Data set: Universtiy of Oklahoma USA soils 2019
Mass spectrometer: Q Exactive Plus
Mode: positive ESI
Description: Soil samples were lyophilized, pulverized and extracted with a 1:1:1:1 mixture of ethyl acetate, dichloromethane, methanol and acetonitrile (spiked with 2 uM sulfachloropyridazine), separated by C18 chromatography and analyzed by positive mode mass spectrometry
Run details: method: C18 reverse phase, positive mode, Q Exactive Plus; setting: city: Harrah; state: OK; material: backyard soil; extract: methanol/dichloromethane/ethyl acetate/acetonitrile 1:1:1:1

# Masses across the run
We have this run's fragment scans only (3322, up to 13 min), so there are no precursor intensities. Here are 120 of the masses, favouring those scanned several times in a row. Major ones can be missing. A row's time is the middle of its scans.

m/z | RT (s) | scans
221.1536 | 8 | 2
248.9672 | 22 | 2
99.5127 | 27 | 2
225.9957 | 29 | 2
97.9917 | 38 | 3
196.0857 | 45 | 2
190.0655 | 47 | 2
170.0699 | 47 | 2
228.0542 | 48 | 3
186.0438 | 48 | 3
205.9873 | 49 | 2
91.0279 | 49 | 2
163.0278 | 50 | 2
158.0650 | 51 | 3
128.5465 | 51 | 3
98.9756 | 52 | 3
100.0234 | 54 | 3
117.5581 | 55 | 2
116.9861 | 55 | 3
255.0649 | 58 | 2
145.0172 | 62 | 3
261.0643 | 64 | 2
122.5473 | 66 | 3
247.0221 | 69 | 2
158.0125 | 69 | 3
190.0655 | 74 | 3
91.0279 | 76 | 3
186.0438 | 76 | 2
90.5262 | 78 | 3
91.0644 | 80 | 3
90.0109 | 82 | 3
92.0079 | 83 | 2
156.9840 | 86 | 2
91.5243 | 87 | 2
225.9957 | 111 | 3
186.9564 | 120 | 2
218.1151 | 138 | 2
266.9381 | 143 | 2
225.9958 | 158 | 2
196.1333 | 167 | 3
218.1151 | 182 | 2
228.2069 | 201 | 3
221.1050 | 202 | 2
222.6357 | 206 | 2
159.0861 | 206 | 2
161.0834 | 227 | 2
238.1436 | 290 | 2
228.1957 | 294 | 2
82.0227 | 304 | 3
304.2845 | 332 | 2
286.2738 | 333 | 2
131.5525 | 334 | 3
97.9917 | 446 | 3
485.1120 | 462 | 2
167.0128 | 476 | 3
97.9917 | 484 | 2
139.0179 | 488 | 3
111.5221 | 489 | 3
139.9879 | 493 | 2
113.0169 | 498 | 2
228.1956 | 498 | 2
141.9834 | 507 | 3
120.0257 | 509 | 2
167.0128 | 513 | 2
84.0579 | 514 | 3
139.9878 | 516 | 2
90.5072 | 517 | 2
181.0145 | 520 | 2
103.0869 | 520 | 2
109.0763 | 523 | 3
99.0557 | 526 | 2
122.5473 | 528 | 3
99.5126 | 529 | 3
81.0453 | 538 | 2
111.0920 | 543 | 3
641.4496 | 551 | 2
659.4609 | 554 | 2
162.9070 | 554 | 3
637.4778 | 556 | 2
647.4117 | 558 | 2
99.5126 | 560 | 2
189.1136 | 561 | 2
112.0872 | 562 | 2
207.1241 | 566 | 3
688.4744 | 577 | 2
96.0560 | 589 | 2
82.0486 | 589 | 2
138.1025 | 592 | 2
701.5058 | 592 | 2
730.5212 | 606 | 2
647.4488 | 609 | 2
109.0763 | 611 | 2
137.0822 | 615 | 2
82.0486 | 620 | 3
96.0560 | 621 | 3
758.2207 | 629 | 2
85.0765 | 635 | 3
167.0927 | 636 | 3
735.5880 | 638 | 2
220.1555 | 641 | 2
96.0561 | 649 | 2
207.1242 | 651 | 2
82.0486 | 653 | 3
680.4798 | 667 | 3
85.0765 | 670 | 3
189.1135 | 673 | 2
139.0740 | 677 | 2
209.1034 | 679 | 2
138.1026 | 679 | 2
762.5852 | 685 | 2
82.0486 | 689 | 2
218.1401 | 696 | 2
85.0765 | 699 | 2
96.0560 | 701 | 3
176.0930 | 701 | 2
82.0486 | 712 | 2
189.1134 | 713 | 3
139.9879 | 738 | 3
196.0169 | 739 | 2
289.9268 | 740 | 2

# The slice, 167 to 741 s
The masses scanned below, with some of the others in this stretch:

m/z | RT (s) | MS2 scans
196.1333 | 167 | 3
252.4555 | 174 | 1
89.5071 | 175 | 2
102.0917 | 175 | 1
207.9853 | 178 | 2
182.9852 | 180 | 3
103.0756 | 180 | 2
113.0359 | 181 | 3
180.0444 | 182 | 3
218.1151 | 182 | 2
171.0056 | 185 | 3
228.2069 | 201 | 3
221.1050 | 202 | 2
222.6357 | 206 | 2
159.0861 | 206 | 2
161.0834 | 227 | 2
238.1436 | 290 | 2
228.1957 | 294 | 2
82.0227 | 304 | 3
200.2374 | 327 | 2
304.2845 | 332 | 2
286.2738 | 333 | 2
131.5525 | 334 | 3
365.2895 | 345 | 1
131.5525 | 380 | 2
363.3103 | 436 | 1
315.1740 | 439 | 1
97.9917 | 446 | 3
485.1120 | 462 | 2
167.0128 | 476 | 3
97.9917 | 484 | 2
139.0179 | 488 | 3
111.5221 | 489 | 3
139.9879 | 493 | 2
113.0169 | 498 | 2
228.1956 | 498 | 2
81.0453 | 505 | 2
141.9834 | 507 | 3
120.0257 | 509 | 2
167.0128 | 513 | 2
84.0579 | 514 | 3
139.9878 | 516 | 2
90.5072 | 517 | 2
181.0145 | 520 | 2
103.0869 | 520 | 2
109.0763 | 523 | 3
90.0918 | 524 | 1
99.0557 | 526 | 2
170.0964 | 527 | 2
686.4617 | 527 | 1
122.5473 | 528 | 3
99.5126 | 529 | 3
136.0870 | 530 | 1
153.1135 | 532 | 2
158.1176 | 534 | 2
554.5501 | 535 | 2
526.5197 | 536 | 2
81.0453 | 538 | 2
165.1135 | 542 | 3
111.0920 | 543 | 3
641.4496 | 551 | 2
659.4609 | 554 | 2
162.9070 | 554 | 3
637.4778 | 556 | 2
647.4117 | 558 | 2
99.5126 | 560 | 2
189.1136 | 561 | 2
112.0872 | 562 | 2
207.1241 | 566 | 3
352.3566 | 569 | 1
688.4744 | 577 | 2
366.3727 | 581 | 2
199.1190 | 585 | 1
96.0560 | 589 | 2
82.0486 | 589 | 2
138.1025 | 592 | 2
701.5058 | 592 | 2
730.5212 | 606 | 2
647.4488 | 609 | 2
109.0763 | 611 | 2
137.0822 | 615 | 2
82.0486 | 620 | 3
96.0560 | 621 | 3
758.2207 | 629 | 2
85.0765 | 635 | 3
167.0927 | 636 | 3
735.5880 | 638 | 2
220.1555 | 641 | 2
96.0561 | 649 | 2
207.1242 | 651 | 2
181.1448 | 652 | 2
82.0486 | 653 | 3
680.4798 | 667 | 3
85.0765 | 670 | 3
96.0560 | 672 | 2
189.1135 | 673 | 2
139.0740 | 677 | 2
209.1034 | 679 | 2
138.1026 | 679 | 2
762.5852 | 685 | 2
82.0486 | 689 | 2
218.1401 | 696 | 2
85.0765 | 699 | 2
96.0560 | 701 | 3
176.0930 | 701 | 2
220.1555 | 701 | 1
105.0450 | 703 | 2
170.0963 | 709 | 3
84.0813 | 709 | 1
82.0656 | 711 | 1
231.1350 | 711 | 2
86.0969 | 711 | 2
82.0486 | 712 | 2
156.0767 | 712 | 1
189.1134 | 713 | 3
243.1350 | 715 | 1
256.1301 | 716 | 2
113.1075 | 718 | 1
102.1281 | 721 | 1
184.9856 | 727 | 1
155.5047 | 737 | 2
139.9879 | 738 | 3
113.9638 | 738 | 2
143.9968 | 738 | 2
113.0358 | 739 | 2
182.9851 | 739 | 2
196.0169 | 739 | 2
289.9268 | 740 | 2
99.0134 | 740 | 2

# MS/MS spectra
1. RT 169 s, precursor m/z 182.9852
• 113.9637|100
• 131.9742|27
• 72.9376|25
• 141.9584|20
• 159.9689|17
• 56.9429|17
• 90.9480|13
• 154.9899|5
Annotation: Likely inorganic or metal-containing ion. (p = 0.80)

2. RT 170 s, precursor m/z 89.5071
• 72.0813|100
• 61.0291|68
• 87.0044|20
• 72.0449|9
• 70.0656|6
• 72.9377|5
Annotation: No confident formula. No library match.

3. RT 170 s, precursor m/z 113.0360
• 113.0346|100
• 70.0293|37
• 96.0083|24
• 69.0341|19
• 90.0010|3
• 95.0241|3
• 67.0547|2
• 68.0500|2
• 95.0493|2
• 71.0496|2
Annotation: Tentatively Uracil, O=c1cc[nH]c(=O)[nH]1 (C4H4N2O2, [M+H]+). (p = 0.52).
Peak assignments: 70.0293 C3H4NO+ (HNCO lost); 95.0241 C4H3N2O+ (H2O lost); 96.0083 C4H2NO2+ (NH3 lost); 113.0346 precursor
Structure candidates for C4H4N2O2 [M+H]+, most likely first: Uracil, O=c1cc[nH]c(=O)[nH]1, p=52%; other, p=48%

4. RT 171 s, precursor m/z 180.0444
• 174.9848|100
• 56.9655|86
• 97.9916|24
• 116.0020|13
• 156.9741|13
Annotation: Likely calcium adduct ion: CaC6H10N3O+. (p = 0.59)

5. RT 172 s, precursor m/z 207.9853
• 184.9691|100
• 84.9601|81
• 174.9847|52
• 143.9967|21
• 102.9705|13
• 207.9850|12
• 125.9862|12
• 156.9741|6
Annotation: Likely inorganic or metal-containing ion. (p = 0.80)

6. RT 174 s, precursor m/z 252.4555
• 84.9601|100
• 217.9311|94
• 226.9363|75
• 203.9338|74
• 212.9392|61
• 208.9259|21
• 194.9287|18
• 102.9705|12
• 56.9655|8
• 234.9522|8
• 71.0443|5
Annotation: Likely inorganic or metal-containing ion. (p = 0.80)

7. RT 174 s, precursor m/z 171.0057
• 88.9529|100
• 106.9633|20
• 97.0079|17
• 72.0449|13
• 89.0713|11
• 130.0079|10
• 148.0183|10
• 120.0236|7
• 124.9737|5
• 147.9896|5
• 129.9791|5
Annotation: No confident formula. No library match.

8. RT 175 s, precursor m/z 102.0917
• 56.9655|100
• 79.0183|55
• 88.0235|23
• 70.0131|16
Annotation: Ion formula probably C5H12NO+. This spectrum alone may not be enough to confirm it. Much of the strong signal is not assigned to this ion.

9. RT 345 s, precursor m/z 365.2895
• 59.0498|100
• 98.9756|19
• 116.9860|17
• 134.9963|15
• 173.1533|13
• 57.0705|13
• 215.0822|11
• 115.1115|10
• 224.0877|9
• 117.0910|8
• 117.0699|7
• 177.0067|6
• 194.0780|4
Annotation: C19H41O6+; most likely C19H40O6 as [M+H]+. No structure assigned. (p = 0.91). Likely class: Organooxygen compounds.
Peak assignments: 57.0705 C4H9+; 59.0498 C3H7O+; 115.1115 C7H15O+; 117.0699 C9H9+; 117.0910 C6H13O2+; 173.1533 C10H21O2+
Structure candidates for C19H40O6 [M+H]+, most likely first: 5,8,11,14-tetramethyl-4,7,10,13,16-pentaoxaicosan-2-ol, CCCCOCC(C)OCC(C)OCC(C)OCC(C)OCC(C)O, p=7%; CCCCOC(C)COC(C)COC(C)COC(C)COC(C)CO, p=6%; other, p=87%

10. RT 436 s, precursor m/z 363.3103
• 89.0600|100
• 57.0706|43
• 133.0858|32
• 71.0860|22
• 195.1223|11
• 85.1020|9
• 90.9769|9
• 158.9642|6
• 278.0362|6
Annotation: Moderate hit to 3,6,9,12-Tetraoxatetracosan-1-ol, C(CCCCCCCCCC)COCCOCCOCCOCCO; C20H42O5 as [M+H]+. The formula is firmer than the structure. Branching and double-bond position are not determined by this spectrum.
Peak assignments: 57.0706 C4H9+; 71.0860 C5H11+; 85.1020 C6H13+; 195.1223 C8H19O5+

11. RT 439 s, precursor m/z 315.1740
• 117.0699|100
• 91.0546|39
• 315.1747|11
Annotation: Composition C23H23O+; not identified further. (p = 0.97).
Peak assignments: 91.0546 C7H7+; 117.0699 C9H9+; 315.1747 precursor
Structure candidates for C23H22O [M+H]+, most likely first: 1,3,5-triphenylpentan-1-one, O=C(CC(CCc1ccccc1)c1ccccc1)c1ccccc1, p=33%; other, p=67%

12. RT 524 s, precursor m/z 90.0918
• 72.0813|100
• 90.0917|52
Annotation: C4H12NO+; most likely C4H11NO as [M+H]+. No structure assigned. (p = 0.95). Likely class: Organonitrogen compounds.
Peak assignments: 72.0813 C4H10N+ (H2O lost); 90.0917 precursor
Structure candidates for C4H11NO [M+H]+, most likely first: Dimethylethanolamine, CN(C)CCO, p=47%; other, p=53%

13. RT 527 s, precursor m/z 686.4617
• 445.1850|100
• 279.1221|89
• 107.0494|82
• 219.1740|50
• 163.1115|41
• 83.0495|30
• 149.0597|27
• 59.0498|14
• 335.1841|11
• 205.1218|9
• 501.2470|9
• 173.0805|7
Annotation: C40H64NO8+; most likely C40H60O8 as [M+NH4]+. No structure assigned. (p = 0.95).
Peak assignments: 59.0498 C3H7O+; 83.0495 C5H7O+; 107.0494 C7H7O+; 149.0597 C9H9O2+; 163.1115 C11H15O+; 173.0805 C8H13O4+; 205.1218 C13H17O2+; 219.1740 C15H23O+; 279.1221 C15H19O5+; 335.1841 C19H27O5+; 445.1850 C24H29O8+; 501.2470 C28H37O8+
Structure candidates for C40H60O8 [M+NH4]+, most likely first: CC(C)(C)c1cc(CCC(=O)OCC2(COC(=O)CCc3cc(C(C)(C)C)c(O)c(C(C)(C)C)c3)COCOC2)cc(C(C)(C)C)c1O (in silico), p=19%; CC(COC=O)(COC(=O)CCc1cc(C(C)(C)C)c(O)c(C(C)(C)C)c1)COC(=O)CCc1cc(C(C)(C)C)c(O)c(C(C)(C)C)c1, p=5%; other, p=76%

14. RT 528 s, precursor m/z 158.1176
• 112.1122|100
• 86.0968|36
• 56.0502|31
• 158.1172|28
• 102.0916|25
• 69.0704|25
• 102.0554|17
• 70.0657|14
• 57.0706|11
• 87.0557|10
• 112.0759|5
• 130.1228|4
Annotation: C8H16NO2+; most likely C8H15NO2 as [M+H]+. No structure assigned. (p = 0.86).
Peak assignments: 56.0502 C3H6N+; 57.0706 C4H9+; 69.0704 C5H9+ (C3H7NO2 lost); 70.0657 C4H8N+ (C4H8O2 lost); 86.0968 C5H12N+ (C3H4O2 lost); 102.0554 C4H8NO2+ (C4H8 lost); 102.0916 C5H12NO+ (C3H4O lost); 112.0759 C6H10NO+ (C2H6O lost); 112.1122 C7H14N+ (CH2O2 lost); 130.1228 C7H16NO+ (CO lost); 158.1172 precursor
Structure candidates for C8H15NO2 [M+H]+, most likely first: 2-(ethenylamino)-4-methylpentanoic acid, C=CNC(CC(C)C)C(=O)O, p=13%; 2-methyl-4-(2-methylpropyl)-1,3-oxazolidin-5-one, CC(C)CC1NC(C)OC1=O, p=4%; other, p=83%

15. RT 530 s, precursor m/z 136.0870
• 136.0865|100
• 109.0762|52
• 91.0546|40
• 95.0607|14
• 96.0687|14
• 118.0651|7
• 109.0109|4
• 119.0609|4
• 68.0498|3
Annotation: Composition C7H10N3+; not identified further. (p = 1.00).
Peak assignments: 68.0498 C4H6N+ (C3H4N2 lost); 95.0607 C5H7N2+ (C2H3N lost); 109.0762 C6H9N2+ (HCN lost); 119.0609 C7H7N2+ (NH3 lost); 136.0865 precursor

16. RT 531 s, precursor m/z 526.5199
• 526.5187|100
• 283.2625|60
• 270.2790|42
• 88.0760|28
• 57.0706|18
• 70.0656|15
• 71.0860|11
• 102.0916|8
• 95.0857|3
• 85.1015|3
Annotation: Composition C33H68NO3+; not identified further. (p = 0.98).
Peak assignments: 57.0706 C4H9+; 71.0860 C5H11+; 85.1015 C6H13+; 95.0857 C7H11+; 270.2790 C17H36NO+; 283.2625 C18H35O2+; 526.5187 precursor

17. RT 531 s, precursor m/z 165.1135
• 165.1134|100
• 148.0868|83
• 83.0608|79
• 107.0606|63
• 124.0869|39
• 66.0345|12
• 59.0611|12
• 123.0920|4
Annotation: Composition C8H13N4+; not identified further. (p = 1.00).
Peak assignments: 59.0611 C2H7N2+; 66.0345 C4H4N+ (C4H9N3 lost); 83.0608 C4H7N2+ (C4H6N2 lost); 107.0606 C6H7N2+ (C2H6N2 lost); 123.0920 C7H11N2+ (CH2N2 lost); 124.0869 C6H10N3+ (C2H3N lost); 148.0868 C8H10N3+ (NH3 lost); 165.1134 precursor

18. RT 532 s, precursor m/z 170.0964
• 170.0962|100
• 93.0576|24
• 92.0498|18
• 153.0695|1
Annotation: Composition C12H12N+; not identified further. (p = 1.00).
Peak assignments: 92.0498 C6H6N+ (C6H6 lost); 93.0576 C6H7N+•; 153.0695 C12H9+ (NH3 lost); 170.0962 precursor

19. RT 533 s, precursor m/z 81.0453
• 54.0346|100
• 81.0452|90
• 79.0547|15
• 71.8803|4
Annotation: C4H5N2+; most likely C4H4N2 as [M+H]+. No structure assigned. (p = 0.96).
Peak assignments: 54.0346 C3H4N+ (HCN lost); 81.0452 precursor
Structure candidates for C4H4N2 [M+H]+, most likely first: Pyrimidine, c1cncnc1, p=16%; Pyrazine, c1cnccn1, p=11%; Pyridazine, c1ccnnc1, p=3%; other, p=70%

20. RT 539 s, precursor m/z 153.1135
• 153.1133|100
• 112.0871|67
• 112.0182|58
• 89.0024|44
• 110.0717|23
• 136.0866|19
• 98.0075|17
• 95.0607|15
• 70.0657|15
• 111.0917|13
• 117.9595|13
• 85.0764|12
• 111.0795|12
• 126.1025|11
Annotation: Composition C7H13N4+; not identified further. (p = 0.97).
Peak assignments: 70.0657 C4H8N+ (C3H5N3 lost); 85.0764 C4H9N2+ (C3H4N2 lost); 95.0607 C5H7N2+ (C2H6N2 lost); 110.0717 C5H8N3+ (C2H5N lost); 111.0917 C6H11N2+ (CH2N2 lost); 112.0871 C5H10N3+ (C2H3N lost); 126.1025 C6H12N3+ (HCN lost); 136.0866 C7H10N3+ (NH3 lost); 153.1133 precursor

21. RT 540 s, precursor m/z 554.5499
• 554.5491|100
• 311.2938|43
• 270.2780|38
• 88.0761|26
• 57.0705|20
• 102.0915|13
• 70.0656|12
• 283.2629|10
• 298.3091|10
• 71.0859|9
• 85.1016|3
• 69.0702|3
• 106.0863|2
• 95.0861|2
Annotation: Composition C35H72NO3+; not identified further. (p = 0.99).
Peak assignments: 57.0705 C4H9+; 69.0702 C5H9+; 71.0859 C5H11+; 85.1016 C6H13+; 95.0861 C7H11+; 270.2780 C17H36NO+; 283.2629 C18H35O2+; 298.3091 C19H40NO+; 311.2938 C20H39O2+; 554.5491 precursor

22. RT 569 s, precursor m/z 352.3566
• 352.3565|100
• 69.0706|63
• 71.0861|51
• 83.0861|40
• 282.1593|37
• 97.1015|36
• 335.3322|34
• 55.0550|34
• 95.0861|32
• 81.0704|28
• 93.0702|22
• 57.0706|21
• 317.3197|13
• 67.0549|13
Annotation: Composition C23H46NO+; not identified further. (p = 0.99).
Peak assignments: 55.0550 C4H7+; 57.0706 C4H9+; 67.0549 C5H7+; 69.0706 C5H9+; 71.0861 C5H11+; 81.0704 C6H9+; 83.0861 C6H11+; 93.0702 C7H9+; 95.0861 C7H11+; 97.1015 C7H13+; 317.3197 C23H41+ (H2O + NH3 lost); 335.3322 C23H43O+ (NH3 lost); 352.3565 precursor

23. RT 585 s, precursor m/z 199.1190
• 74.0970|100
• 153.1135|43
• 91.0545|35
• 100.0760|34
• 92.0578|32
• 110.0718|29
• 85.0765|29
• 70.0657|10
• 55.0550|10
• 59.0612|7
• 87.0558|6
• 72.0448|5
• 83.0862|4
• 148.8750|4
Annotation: Composition C8H15N4O2+; not identified further. (p = 0.98).
Peak assignments: 55.0550 C4H7+; 59.0612 C2H7N2+; 70.0657 C4H8N+; 72.0448 C3H6NO+; 74.0970 C4H12N+; 83.0862 C6H11+; 85.0765 C4H9N2+; 87.0558 C3H7N2O+; 100.0760 C5H10NO+ (C3H5N3O lost); 110.0718 C5H8N3+ (C3H7NO2 lost); 153.1135 C7H13N4+ (CH2O2 lost)

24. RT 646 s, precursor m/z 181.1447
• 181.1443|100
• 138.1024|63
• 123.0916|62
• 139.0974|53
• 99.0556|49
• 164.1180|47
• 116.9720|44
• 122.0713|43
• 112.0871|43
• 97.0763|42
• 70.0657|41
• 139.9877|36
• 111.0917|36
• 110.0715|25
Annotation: Ion formula probably C9H17N4+. (p = 0.68).
Peak assignments: 70.0657 C4H8N+; 97.0763 C5H9N2+ (C4H8N2 lost); 110.0715 C5H8N3+ (C4H9N lost); 111.0917 C6H11N2+ (C3H6N2 lost); 112.0871 C5H10N3+ (C4H7N lost); 122.0713 C6H8N3+ (C3H9N lost); 123.0916 C7H11N2+ (C2H6N2 lost); 138.1024 C7H12N3+ (C2H5N lost); 139.0974 C6H11N4+ (C3H6 lost); 164.1180 C9H14N3+ (NH3 lost); 181.1443 precursor

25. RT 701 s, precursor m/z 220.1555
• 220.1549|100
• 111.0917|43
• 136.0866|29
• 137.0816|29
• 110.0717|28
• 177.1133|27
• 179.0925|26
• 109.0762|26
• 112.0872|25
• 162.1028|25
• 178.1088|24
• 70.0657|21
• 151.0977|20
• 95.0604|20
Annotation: The ion is best explained as C11H18N5+.
Peak assignments: 70.0657 C4H8N+; 95.0604 C5H7N2+; 109.0762 C6H9N2+; 110.0717 C5H8N3+; 111.0917 C6H11N2+; 112.0872 C5H10N3+; 136.0866 C7H10N3+ (C4H8N2 lost); 137.0816 C6H9N4+ (C5H9N lost); 151.0977 C7H11N4+ (C4H7N lost); 162.1028 C9H12N3+ (C2H6N2 lost); 178.1088 C8H12N5+ (C3H6 lost); 220.1549 precursor

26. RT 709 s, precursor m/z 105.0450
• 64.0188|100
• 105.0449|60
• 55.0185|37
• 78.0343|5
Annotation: Ion formula probably C6H5N2+. This scan alone may not settle the call. (p = 0.89).
Peak assignments: 64.0188 C4H2N+ (C2H3N lost); 78.0343 C5H4N+ (HCN lost); 105.0449 precursor

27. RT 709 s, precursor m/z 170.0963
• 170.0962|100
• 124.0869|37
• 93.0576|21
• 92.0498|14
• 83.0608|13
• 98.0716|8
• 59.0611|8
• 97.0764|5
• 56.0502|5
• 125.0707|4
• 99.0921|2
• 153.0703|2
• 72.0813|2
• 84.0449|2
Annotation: Composition C12H12N+; not identified further.

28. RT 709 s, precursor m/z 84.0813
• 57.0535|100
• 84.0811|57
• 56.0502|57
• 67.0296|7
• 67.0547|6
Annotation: C5H10N+; most likely C5H9N as [M+H]+. No structure assigned.

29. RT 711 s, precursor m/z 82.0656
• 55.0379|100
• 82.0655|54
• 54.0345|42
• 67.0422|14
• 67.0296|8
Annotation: C5H8N+; most likely C5H7N as [M+H]+. No structure assigned.

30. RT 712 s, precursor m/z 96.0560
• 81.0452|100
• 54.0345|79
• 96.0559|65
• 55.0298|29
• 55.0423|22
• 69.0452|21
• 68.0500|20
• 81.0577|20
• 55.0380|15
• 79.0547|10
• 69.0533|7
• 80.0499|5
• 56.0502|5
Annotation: Ion formula probably C4H6N3+.

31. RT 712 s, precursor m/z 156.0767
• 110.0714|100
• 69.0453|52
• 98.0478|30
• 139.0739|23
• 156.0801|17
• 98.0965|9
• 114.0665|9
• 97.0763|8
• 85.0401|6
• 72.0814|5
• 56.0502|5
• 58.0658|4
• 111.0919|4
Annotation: Likely histidine, NC(Cc1c[nH]cn1)C(=O)O (C6H9N3O2, [M+H]+). (p = 0.76).
Peak assignments: 56.0502 C3H6N+; 58.0658 C3H8N+ (C3H2N2O2 lost); 69.0453 C3H5N2+ (C3H5NO2 lost); 72.0814 C4H10N+ (C2N2O2 lost); 85.0401 C3H5N2O+ (C3H5NO lost); 97.0763 C5H9N2+ (CHNO2 lost); 110.0714 C5H8N3+ histidine immonium; 114.0665 C4H8N3O+ (C2H2O lost); 139.0739 C6H9N3O+•
Structure candidates for C6H9N3O2 [M+H]+, most likely first: histidine, NC(Cc1c[nH]cn1)C(=O)O, p=76%; other, p=24%

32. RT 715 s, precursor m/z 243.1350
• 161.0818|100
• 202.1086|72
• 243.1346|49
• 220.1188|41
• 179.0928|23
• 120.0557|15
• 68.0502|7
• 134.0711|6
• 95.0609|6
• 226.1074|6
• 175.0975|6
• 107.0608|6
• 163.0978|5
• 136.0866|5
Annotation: Low-mass fragments fit 95.0609 C5H7N2+, 68.0502 C4H6N+. No confident formula. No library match.

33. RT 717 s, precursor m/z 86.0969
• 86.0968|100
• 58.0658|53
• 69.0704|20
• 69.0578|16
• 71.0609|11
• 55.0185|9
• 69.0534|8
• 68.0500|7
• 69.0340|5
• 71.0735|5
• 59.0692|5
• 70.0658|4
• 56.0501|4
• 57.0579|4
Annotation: C5H12N+; most likely C5H11N as [M+H]+. No structure assigned. (p = 0.78).
Peak assignments: 56.0501 C3H6N+ (C2H6 lost); 58.0658 C3H8N+ (C2H4 lost); 69.0704 C5H9+ (NH3 lost); 70.0658 C4H8N+ (CH4 lost); 86.0968 precursor

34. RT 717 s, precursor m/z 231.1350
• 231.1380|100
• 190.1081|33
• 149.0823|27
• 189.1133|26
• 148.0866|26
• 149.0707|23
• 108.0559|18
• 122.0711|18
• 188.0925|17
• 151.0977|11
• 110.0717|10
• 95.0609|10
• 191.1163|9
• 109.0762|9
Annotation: Ranked ion formulas (unconfirmed): C11H15N6+, score 0.71; C10H19N2O4+, score 0.12. If C11H15N6+: assigned product ions: 190.1081 C9H12N5+, 189.1133 C10H13N4+, 188.0925 C9H10N5+, 151.0977 C7H11N4+, 149.0823 C7H9N4+, 148.0866 C8H10N3+, 122.0711 C6H8N3+, 110.0717 C5H8N3+, 109.0762 C6H9N2+, 108.0559 C5H6N3+, 95.0609 C5H7N2+. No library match.

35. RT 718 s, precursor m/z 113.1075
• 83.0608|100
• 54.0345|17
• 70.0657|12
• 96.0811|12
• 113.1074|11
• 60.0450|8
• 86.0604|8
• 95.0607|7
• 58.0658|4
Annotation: C6H13N2+; most likely C6H12N2 as [M+H]+. No structure assigned. (p = 0.86).
Peak assignments: 54.0345 C3H4N+ (C3H9N lost); 58.0658 C3H8N+ (C3H5N lost); 70.0657 C4H8N+ (C2H5N lost); 83.0608 C4H7N2+ (C2H6 lost); 96.0811 C6H10N+ (NH3 lost); 113.1074 precursor

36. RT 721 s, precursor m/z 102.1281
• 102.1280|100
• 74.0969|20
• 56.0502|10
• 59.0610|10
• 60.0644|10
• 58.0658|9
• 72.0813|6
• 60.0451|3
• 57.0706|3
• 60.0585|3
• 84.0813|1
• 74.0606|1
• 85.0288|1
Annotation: Tentatively Triethylamine, CCN(CC)CC (C6H15N, [M+H]+). (p = 0.61).
Peak assignments: 57.0706 C4H9+ (C2H7N lost); 58.0658 C3H8N+ (C3H8 lost); 72.0813 C4H10N+ (C2H6 lost); 74.0969 C4H12N+ (C2H4 lost); 102.1280 precursor
Structure candidates for C6H15N [M+H]+, most likely first: Triethylamine, CCN(CC)CC, p=61%; N,N-dimethylbutylamine, CCCCN(C)C, p=4%; hexylamine, CCCCCCN, p=3%; other, p=32%

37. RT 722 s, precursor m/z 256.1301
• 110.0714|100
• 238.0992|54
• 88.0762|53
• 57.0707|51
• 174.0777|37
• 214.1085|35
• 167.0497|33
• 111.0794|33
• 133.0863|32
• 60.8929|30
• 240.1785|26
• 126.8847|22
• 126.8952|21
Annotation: Losses from the precursor: C6H10O4 to 110.0714. Low-mass fragments fit 88.0762 C4H10NO+, 57.0707 C4H9+. No confident formula. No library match.

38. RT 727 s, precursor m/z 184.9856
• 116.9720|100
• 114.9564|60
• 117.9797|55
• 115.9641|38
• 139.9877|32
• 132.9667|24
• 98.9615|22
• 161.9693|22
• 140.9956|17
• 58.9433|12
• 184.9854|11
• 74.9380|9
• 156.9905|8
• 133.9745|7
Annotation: Likely inorganic or metal-containing ion. (p = 0.80)

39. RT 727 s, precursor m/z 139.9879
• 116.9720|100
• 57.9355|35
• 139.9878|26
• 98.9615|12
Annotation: Likely inorganic or metal-containing ion. (p = 0.80)

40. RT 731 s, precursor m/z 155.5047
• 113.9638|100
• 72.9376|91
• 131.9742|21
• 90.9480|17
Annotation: Likely inorganic or metal-containing ion. (p = 0.80)

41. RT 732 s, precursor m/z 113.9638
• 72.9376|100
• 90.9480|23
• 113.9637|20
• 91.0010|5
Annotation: Likely iron adduct ion: FeC2H4NO+. (p = 0.97)

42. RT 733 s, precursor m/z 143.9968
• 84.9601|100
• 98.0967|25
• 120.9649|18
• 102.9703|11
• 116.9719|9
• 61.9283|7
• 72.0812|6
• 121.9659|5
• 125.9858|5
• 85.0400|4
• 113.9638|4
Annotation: Likely inorganic or metal-containing ion. (p = 0.80)

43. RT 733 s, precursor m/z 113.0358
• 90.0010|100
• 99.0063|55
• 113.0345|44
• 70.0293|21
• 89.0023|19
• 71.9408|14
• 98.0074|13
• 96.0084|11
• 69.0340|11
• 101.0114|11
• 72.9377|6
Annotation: C4H5N2O2+; most likely C4H4N2O2 as [M+H]+. No structure assigned. Much of the strong signal is not assigned to this ion.

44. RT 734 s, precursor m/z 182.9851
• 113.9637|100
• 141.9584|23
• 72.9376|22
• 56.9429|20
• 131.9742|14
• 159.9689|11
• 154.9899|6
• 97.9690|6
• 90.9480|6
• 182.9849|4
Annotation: Likely inorganic or metal-containing ion. (p = 0.80)

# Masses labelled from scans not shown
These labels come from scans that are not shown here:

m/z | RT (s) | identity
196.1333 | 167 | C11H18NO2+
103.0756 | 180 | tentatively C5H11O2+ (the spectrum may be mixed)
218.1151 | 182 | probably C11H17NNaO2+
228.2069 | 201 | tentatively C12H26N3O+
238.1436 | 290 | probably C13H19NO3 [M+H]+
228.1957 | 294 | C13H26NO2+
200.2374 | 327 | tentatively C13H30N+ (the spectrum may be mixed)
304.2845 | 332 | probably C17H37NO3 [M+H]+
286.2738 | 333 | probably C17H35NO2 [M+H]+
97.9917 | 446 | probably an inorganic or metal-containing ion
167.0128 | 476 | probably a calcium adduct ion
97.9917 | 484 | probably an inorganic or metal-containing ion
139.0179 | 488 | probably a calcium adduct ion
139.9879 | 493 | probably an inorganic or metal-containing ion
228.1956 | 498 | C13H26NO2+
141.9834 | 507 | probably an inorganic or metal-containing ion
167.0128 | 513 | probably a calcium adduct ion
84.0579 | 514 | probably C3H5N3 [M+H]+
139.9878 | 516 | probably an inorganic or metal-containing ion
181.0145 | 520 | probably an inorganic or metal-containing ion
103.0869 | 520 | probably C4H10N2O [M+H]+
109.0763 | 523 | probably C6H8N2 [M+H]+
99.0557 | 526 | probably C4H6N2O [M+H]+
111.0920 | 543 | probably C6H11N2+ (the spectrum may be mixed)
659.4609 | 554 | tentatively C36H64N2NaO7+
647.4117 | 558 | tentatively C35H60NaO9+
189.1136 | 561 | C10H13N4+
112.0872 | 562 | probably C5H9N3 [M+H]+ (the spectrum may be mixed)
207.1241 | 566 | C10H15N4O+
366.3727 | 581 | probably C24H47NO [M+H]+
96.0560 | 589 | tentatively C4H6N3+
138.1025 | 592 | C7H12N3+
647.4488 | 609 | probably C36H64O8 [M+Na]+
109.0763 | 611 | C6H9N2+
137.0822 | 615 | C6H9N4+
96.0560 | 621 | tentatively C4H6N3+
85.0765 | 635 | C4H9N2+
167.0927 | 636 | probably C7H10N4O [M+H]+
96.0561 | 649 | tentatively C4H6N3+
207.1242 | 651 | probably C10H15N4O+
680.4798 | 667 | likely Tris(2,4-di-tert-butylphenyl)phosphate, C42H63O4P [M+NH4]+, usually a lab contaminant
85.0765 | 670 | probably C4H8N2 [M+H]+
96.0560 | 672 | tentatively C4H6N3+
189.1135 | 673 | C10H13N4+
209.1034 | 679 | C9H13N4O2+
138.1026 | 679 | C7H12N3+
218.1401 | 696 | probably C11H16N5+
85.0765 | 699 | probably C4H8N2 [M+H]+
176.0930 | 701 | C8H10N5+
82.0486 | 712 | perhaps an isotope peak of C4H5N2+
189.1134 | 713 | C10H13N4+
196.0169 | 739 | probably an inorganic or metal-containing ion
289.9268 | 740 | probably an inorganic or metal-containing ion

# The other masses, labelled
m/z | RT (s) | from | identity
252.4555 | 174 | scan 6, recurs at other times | probably an inorganic or metal-containing ion (perhaps background, or a peak's tail)
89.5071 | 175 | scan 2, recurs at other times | no label (perhaps background, or a peak's tail)
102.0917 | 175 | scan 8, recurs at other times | tentatively C5H12NO+ (the spectrum may be mixed) (perhaps background, or a peak's tail)
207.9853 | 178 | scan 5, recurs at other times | probably an inorganic or metal-containing ion (perhaps background, or a peak's tail)
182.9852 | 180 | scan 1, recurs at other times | probably an inorganic or metal-containing ion (perhaps background, or a peak's tail)
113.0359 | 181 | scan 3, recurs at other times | tentatively Uracil, C4H4N2O2 [M+H]+ (perhaps background, or a peak's tail)
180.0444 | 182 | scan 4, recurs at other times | probably a calcium adduct ion (perhaps background, or a peak's tail)
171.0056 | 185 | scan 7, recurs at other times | no label (perhaps background, or a peak's tail)
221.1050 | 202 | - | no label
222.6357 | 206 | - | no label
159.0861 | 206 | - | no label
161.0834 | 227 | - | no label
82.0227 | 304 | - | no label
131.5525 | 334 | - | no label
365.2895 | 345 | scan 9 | probably C19H40O6 [M+H]+
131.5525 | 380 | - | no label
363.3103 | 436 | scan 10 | tentatively 3,6,9,12-Tetraoxatetracosan-1-ol or an isomer, C20H42O5 [M+H]+, usually a lab contaminant
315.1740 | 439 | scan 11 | C23H23O+
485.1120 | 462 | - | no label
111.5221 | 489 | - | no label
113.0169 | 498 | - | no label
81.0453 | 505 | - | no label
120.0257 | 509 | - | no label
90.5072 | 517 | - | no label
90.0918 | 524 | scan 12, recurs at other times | probably C4H11NO [M+H]+ (perhaps background, or a peak's tail)
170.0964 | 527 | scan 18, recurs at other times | C12H12N+ (perhaps background, or a peak's tail)
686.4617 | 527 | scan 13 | probably C40H60O8 [M+NH4]+
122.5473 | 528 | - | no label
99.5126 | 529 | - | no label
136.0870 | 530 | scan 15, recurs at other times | C7H10N3+ (perhaps background, or a peak's tail)
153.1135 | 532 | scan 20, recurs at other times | C7H13N4+ (perhaps background, or a peak's tail)
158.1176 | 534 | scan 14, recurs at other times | probably C8H15NO2 [M+H]+ (perhaps background, or a peak's tail)
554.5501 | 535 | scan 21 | C35H72NO3+
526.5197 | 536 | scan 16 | C33H68NO3+
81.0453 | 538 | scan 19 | probably C4H4N2 [M+H]+
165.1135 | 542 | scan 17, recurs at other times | C8H13N4+ (perhaps background, or a peak's tail)
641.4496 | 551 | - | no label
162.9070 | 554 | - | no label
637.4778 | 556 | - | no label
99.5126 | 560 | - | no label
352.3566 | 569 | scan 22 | C23H46NO+
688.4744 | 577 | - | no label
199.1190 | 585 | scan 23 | C8H15N4O2+
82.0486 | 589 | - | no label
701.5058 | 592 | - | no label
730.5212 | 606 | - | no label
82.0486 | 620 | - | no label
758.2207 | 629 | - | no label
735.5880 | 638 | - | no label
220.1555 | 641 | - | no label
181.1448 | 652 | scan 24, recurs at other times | tentatively C9H17N4+ (perhaps background, or a peak's tail)
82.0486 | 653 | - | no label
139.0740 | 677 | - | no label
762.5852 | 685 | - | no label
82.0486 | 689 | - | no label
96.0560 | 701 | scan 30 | tentatively C4H6N3+
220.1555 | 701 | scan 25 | C11H18N5+
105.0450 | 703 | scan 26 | tentatively C6H5N2+
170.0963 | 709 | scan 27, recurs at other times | probably C12H12N+ (perhaps background, or a peak's tail)
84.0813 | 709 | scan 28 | probably C5H9N [M+H]+
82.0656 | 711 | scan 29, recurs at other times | probably C5H7N [M+H]+ (perhaps background, or a peak's tail)
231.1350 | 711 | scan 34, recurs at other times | no label (perhaps background, or a peak's tail)
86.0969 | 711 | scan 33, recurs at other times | probably C5H11N [M+H]+ (perhaps background, or a peak's tail)
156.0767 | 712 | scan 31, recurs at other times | likely histidine, C6H9N3O2 [M+H]+ (perhaps background, or a peak's tail)
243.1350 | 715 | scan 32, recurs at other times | no label (perhaps background, or a peak's tail)
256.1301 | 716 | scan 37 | no label
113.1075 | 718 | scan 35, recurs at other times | probably C6H12N2 [M+H]+ (perhaps background, or a peak's tail)
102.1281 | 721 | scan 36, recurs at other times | tentatively Triethylamine, C6H15N [M+H]+, usually a lab contaminant (perhaps background, or a peak's tail)
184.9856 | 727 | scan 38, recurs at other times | probably an inorganic or metal-containing ion (perhaps background, or a peak's tail)
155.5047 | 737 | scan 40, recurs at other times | probably an inorganic or metal-containing ion (perhaps background, or a peak's tail)
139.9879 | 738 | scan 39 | probably an inorganic or metal-containing ion
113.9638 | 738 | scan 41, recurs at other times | probably an iron adduct ion (perhaps background, or a peak's tail)
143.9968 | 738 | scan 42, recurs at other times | probably an inorganic or metal-containing ion (perhaps background, or a peak's tail)
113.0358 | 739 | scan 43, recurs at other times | probably C4H4N2O2 [M+H]+ (the spectrum may be mixed) (perhaps background, or a peak's tail)
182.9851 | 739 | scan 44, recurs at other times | probably an inorganic or metal-containing ion (perhaps background, or a peak's tail)
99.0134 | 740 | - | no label